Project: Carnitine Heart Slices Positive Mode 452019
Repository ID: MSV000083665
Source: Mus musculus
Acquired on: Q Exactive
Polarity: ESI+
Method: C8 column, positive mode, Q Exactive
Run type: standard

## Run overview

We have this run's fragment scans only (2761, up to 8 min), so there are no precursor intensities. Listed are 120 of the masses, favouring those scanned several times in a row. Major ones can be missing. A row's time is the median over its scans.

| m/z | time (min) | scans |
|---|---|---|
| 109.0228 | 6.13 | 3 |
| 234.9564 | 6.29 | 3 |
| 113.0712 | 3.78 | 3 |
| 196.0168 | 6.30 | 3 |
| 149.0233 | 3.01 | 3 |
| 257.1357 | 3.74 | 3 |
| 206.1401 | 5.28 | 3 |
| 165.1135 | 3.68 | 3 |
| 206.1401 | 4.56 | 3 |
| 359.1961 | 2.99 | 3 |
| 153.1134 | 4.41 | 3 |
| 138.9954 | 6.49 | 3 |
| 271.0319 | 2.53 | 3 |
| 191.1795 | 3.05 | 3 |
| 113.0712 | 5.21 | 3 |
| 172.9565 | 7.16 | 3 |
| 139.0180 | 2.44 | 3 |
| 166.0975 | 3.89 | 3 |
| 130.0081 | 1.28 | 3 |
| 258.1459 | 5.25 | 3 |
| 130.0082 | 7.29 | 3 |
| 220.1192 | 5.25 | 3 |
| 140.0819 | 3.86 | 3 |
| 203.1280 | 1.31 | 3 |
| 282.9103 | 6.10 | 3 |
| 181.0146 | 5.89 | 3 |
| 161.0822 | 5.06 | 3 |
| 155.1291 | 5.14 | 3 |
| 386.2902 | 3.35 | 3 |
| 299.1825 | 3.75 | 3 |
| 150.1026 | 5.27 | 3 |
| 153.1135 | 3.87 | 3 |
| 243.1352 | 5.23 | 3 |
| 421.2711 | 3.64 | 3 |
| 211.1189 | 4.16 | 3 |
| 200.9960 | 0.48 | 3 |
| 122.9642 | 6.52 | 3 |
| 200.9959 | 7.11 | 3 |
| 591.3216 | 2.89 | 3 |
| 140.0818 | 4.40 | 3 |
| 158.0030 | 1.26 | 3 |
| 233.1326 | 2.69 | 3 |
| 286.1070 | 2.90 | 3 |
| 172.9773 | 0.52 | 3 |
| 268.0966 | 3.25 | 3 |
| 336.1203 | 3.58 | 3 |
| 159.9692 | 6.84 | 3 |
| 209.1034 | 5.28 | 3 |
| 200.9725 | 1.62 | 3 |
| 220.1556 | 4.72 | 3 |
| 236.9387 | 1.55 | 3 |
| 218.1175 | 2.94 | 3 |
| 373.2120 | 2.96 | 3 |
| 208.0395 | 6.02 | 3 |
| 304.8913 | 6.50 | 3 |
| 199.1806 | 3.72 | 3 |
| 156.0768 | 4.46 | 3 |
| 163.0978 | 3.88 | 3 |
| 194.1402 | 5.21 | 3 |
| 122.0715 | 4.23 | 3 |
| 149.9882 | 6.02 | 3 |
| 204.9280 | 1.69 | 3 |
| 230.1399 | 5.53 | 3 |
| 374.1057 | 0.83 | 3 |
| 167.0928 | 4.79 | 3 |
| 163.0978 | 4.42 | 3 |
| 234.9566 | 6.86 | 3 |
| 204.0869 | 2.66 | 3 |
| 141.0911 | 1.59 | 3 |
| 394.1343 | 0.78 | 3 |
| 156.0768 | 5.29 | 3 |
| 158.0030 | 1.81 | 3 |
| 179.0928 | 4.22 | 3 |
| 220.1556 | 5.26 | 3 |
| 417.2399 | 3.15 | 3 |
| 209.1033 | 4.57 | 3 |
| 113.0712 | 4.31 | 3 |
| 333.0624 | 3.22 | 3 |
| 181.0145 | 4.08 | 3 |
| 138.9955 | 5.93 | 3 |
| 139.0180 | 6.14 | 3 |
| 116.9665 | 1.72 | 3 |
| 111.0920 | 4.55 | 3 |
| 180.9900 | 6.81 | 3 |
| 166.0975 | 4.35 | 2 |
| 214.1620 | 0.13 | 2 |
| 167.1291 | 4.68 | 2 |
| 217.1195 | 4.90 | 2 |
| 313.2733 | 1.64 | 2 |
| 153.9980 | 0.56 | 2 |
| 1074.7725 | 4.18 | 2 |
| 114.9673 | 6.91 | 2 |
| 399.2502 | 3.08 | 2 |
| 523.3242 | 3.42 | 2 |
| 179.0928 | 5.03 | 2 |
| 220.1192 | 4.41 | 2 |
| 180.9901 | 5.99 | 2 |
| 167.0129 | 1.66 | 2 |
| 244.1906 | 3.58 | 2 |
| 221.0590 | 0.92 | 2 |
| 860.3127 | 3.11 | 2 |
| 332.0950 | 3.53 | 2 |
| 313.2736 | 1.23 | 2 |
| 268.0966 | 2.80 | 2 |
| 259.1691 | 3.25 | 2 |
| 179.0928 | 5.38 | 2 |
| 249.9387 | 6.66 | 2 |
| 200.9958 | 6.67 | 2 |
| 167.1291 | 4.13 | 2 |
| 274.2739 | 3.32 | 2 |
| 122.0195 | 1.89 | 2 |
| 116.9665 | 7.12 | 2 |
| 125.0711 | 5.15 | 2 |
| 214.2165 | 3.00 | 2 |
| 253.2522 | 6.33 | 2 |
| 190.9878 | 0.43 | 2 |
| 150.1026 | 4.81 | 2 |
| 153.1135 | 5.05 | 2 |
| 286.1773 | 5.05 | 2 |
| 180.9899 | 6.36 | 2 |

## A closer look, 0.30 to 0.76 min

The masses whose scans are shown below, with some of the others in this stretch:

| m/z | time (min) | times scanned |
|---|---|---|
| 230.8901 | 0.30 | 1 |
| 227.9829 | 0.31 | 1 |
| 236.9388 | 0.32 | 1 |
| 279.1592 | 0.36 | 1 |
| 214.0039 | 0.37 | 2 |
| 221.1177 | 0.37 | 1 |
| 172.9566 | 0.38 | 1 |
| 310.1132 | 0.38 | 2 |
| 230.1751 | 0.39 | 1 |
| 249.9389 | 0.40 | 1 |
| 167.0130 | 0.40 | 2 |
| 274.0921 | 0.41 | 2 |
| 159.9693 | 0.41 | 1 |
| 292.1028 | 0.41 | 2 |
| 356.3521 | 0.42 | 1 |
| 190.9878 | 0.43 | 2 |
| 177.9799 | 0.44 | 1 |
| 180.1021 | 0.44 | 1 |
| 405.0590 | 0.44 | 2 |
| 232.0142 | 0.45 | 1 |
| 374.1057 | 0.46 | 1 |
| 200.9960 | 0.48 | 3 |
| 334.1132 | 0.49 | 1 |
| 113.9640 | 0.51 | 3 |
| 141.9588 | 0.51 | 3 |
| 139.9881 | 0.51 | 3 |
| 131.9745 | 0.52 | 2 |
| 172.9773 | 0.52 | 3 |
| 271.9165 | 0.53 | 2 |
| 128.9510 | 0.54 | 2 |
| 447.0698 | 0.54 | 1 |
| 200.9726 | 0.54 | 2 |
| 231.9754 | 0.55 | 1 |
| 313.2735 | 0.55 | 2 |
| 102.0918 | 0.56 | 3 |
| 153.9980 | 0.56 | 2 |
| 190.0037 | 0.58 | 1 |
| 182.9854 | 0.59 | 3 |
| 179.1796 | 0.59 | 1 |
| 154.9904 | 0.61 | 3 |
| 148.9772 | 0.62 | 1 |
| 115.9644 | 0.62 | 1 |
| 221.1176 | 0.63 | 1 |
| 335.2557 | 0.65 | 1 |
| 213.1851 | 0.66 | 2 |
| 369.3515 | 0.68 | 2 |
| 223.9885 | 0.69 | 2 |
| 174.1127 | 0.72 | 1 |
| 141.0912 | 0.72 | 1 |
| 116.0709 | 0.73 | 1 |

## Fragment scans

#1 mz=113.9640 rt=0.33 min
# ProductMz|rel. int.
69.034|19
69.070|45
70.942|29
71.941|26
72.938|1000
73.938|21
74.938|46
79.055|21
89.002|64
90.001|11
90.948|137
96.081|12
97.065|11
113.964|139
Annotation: Likely inorganic or metal-containing ion. Confidence 0.80.

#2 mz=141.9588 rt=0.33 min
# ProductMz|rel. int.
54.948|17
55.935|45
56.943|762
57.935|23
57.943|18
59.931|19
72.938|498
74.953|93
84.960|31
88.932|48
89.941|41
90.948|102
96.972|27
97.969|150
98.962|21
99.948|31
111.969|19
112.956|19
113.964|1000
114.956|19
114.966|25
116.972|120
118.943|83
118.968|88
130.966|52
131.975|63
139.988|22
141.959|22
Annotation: Likely inorganic or metal-containing ion. Confidence 0.80.

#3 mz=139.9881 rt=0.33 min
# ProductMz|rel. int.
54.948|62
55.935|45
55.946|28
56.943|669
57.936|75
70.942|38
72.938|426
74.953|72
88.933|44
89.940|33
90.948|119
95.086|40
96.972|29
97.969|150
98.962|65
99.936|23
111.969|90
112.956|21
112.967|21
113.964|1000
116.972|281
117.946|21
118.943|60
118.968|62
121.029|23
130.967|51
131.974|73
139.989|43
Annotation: Likely inorganic or metal-containing ion. Confidence 0.80.

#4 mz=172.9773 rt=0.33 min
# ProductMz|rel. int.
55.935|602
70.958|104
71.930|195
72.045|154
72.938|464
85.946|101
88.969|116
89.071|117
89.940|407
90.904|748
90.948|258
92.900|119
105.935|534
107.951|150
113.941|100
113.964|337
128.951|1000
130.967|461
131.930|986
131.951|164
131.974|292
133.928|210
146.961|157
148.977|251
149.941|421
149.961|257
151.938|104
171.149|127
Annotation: Likely inorganic or metal-containing ion. Confidence 0.80.

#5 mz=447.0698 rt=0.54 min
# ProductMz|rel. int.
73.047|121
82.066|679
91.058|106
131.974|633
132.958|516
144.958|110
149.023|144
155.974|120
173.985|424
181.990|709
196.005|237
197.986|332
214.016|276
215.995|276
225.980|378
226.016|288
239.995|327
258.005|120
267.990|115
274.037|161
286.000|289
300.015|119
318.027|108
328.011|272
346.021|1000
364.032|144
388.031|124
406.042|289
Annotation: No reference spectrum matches. No confident formula. Precursor loses C5H7NO3 to 318.027. Fragments with one fitting formula: 82.066 C5H8N+.

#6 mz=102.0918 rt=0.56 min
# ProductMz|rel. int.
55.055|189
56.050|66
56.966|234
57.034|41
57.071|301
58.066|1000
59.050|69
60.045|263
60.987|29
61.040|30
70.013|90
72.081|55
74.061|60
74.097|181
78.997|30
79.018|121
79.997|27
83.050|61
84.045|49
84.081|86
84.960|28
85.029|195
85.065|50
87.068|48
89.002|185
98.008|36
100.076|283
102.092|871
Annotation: The ion is C5H12NO+. Confidence 0.90.
Peaks: 102.092 C5H12NO+ precursor; 85.065 C5H9O+ (loss of NH3); 84.081 C5H10N+ (loss of H2O); 74.097 C4H12N+ (loss of CO); 74.061 C3H8NO+ (loss of C2H4); 72.081 C4H10N+ (loss of CH2O); 60.045 C2H6NO+ (loss of C3H6); 59.050 C3H7O+ (loss of C2H5N); 58.066 C3H8N+ (loss of C2H4O); 57.071 C4H9+ (loss of CH3NO); 57.034 C3H5O+ (loss of C2H7N); 56.050 C3H6N+ (loss of C2H6O); 55.055 C4H7+ (loss of CH5NO)

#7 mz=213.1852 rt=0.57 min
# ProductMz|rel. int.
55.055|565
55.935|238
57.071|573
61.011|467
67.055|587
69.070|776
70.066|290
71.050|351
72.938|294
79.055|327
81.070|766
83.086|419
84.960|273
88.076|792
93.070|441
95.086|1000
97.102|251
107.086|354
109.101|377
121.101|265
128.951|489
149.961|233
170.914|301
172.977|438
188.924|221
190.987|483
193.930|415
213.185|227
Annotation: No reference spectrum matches. No confident formula. Fragments with one fitting formula: 109.101 C8H13+, 97.102 C7H13+, 95.086 C7H11+, 83.086 C6H11+, 81.070 C6H9+, 71.050 C4H7O+, 67.055 C5H7+.

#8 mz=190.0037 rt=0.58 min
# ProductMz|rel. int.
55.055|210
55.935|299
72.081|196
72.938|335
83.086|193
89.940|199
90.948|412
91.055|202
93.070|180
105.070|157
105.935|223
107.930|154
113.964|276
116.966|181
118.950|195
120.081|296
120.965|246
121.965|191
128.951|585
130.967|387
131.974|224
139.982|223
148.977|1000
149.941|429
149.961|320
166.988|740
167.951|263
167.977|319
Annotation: Likely inorganic or metal-containing ion. Confidence 0.65.

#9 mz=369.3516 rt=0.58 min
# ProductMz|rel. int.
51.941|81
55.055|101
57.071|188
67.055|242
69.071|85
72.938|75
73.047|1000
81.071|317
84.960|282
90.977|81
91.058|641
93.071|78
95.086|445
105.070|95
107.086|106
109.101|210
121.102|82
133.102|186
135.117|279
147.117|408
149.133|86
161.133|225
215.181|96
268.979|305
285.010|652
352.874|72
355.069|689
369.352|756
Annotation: The ion is C27H45+. Much of the strong signal is not assigned to this ion.

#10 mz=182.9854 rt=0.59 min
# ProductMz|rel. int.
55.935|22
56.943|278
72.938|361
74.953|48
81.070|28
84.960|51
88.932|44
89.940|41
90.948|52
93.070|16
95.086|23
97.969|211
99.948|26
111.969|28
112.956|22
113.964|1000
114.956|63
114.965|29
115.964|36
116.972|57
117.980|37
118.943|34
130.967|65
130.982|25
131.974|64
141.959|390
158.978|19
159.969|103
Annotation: Likely inorganic or metal-containing ion. Confidence 0.80.

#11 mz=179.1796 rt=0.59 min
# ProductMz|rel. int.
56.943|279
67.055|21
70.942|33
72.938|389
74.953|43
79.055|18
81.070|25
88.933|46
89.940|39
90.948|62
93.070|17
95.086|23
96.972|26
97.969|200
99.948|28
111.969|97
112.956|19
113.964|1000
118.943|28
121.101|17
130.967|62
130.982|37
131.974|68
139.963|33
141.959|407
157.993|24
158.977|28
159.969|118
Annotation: Ion formula probably C13H23+. The call may need more than this one scan. Much of the strong signal is not assigned to this ion.

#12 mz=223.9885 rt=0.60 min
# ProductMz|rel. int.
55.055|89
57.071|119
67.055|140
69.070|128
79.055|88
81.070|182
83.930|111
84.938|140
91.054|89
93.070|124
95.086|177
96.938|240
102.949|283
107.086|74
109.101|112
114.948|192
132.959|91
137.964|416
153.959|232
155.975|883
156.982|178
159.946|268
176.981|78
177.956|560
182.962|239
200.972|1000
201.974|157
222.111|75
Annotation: Likely inorganic or metal-containing ion. Confidence 0.80.

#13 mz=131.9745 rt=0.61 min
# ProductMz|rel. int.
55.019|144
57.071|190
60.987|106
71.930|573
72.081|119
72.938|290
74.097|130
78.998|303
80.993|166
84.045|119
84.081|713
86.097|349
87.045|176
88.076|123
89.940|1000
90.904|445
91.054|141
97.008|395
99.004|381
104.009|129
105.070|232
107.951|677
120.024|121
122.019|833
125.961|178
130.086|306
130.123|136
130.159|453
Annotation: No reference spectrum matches. No confident formula.

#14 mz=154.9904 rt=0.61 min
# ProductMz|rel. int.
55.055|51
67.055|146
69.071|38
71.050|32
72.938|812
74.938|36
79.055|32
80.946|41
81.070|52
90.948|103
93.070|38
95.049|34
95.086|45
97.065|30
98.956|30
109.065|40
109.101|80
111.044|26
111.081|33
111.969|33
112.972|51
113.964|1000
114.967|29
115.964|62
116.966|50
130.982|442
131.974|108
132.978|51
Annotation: Probably not a sample metabolite as such: iron adduct ion, FeC4H7N2O+. Confidence 0.94.

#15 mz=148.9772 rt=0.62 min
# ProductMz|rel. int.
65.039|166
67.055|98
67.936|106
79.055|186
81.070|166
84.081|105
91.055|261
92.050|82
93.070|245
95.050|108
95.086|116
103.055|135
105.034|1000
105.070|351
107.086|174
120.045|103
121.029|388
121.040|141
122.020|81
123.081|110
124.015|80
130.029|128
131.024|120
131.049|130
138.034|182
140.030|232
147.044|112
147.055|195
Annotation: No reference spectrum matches. No confident formula.

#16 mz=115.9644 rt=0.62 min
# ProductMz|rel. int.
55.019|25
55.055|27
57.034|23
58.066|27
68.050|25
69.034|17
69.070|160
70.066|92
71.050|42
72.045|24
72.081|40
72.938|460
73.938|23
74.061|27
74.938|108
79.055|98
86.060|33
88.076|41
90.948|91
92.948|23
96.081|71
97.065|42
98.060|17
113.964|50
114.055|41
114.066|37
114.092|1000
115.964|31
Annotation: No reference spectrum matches. No confident formula.

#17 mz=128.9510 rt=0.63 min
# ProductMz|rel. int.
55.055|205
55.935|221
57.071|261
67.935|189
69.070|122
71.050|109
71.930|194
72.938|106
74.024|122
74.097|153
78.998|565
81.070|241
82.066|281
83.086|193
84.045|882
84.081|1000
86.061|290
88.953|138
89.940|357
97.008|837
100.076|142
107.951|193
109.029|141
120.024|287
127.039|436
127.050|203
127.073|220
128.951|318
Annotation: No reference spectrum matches. No confident formula.

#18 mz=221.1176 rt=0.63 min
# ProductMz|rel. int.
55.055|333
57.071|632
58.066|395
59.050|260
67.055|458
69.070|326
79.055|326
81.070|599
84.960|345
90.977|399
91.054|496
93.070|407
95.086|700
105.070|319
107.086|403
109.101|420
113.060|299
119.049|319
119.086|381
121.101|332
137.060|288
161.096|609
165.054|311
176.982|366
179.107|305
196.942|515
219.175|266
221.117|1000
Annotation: Ion C13H17O3+, likely [M+H]+ of C13H16O3; structure open. Confidence 0.77.
Peaks: 221.117 C13H17O3+ precursor; 179.107 C11H15O2+ (loss of C2H2O); 165.054 C9H9O3+ (loss of C4H8); 161.096 C11H13O+ (loss of C2H4O2); 137.060 C8H9O2+ (loss of C5H8O); 121.101 C9H13+ (loss of C4H4O3); 119.086 C9H11+ (loss of C4H6O3); 119.049 C8H7O+ (loss of C5H10O2); 113.060 C6H9O2+ (loss of C7H8O); 109.101 C8H13+ (loss of C5H4O3); 107.086 C8H11+ (loss of C5H6O3); 105.070 C8H9+ (loss of C5H8O3); 95.086 C7H11+ (loss of C6H6O3); 93.070 C7H9+ (loss of C6H8O3); 91.054 C7H7+ (loss of C6H10O3); 81.070 C6H9+ (loss of C7H8O3); 79.055 C6H7+ (loss of C7H10O3); 69.070 C5H9+ (loss of C8H8O3); 67.055 C5H7+ (loss of C8H10O3); 59.050 C3H7O+ (loss of C10H10O2); 57.071 C4H9+ (loss of C9H8O3); 55.055 C4H7+ (loss of C9H10O3)

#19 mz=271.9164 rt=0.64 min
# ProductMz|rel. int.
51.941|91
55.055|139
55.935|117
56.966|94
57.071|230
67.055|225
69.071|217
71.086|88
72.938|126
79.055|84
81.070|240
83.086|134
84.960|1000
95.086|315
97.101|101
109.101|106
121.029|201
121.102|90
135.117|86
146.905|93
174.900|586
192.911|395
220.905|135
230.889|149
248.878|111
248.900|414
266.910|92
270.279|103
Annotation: Likely inorganic or metal-containing ion. Confidence 0.80.

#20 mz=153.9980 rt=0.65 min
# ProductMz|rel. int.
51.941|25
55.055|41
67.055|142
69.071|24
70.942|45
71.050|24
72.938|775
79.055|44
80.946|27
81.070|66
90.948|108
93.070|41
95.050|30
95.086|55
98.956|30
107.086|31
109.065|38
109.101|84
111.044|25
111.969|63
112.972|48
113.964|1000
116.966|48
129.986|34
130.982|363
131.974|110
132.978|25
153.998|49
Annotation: Likely inorganic or metal-containing ion. This scan alone may not settle the call. Confidence 0.78.

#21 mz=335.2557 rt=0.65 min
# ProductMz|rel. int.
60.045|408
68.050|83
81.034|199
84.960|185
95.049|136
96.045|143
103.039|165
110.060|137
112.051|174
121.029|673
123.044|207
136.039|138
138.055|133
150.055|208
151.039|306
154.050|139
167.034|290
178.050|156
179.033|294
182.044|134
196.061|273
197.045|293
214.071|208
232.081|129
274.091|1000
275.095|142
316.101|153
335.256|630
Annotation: The ion is C19H36NaO3+. Another ion of the same compound would help confirm this. Much of the strong signal is not assigned to this ion.

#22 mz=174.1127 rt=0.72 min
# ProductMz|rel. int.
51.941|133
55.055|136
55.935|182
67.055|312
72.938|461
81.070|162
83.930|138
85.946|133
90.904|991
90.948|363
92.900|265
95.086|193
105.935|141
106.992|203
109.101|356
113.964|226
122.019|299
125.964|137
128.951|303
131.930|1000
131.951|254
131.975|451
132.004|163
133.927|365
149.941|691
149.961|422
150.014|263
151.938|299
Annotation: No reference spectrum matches. No confident formula. Fragments with one fitting formula: 109.101 C8H13+, 95.086 C7H11+, 81.070 C6H9+.

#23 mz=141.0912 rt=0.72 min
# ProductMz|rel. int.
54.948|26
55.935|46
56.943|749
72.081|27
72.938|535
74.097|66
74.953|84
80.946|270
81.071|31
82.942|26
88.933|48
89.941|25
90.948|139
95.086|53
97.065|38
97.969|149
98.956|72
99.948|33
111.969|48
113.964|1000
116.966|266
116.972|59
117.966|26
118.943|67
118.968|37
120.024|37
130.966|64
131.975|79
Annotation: Likely inorganic or metal-containing ion. Confidence 0.80.

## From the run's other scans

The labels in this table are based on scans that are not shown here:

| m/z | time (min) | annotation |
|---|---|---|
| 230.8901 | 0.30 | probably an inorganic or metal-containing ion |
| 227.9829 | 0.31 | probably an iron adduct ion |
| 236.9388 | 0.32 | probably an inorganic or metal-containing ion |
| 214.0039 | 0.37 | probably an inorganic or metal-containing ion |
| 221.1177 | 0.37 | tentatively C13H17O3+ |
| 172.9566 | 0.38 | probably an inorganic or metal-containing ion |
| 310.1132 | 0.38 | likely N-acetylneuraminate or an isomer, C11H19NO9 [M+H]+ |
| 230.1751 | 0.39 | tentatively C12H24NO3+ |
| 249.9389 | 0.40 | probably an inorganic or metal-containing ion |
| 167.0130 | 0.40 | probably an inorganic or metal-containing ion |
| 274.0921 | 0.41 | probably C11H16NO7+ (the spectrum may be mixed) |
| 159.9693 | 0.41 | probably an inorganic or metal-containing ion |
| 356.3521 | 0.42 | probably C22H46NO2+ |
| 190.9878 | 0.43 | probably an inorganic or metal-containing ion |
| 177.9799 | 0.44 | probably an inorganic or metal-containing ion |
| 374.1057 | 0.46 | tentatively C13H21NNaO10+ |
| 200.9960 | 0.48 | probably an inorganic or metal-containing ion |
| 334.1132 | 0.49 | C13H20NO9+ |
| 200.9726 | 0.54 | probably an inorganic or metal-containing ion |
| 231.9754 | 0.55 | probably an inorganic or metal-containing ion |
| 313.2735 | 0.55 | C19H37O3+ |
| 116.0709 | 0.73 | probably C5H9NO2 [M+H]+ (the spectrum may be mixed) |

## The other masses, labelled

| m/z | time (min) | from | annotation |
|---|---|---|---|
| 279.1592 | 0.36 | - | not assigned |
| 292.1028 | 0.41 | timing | probably [M+H-H2O]+ of the molecule that gives 310.1132 (likely N-acetylneuraminate or an isomer) |
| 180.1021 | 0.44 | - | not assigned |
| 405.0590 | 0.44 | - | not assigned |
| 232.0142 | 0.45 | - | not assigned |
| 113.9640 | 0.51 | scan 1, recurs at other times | probably an inorganic or metal-containing ion (perhaps background, or a peak's tail) |
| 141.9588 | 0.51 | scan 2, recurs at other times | probably an inorganic or metal-containing ion (perhaps background, or a peak's tail) |
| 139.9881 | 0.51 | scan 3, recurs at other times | probably an inorganic or metal-containing ion (perhaps background, or a peak's tail) |
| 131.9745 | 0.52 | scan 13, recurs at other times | not assigned (perhaps background, or a peak's tail) |
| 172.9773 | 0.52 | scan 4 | probably an inorganic or metal-containing ion |
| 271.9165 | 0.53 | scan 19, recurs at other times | probably an inorganic or metal-containing ion (perhaps background, or a peak's tail) |
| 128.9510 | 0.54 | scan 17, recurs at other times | not assigned (perhaps background, or a peak's tail) |
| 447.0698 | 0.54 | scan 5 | not assigned |
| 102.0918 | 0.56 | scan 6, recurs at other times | C5H12NO+ (perhaps background, or a peak's tail) |
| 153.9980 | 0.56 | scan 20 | probably an inorganic or metal-containing ion |
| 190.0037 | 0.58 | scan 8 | probably an inorganic or metal-containing ion |
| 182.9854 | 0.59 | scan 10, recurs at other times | probably an inorganic or metal-containing ion (perhaps background, or a peak's tail) |
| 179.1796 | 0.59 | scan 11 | tentatively C13H23+ (the spectrum may be mixed) |
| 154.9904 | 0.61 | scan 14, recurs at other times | probably an iron adduct ion (perhaps background, or a peak's tail) |
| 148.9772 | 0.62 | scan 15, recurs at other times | not assigned (perhaps background, or a peak's tail) |
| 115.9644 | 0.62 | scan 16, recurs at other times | not assigned (perhaps background, or a peak's tail) |
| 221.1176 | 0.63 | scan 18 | probably C13H16O3 [M+H]+ |
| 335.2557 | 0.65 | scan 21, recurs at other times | probably C19H36NaO3+ (the spectrum may be mixed) (perhaps background, or a peak's tail) |
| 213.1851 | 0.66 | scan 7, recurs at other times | not assigned (perhaps background, or a peak's tail) |
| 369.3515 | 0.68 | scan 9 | probably C27H45+ (the spectrum may be mixed) |
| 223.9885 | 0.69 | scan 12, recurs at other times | probably an inorganic or metal-containing ion (perhaps background, or a peak's tail) |
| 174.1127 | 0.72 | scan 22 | not assigned |
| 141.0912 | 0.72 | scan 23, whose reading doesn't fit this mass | not assigned |

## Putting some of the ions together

- At 0.38 min, 2 masses probably come from one molecule, likely N-acetylneuraminate or an isomer (C11H19NO9): 310.1132 [M+H]+ and 292.1028 [M+H-H2O]+.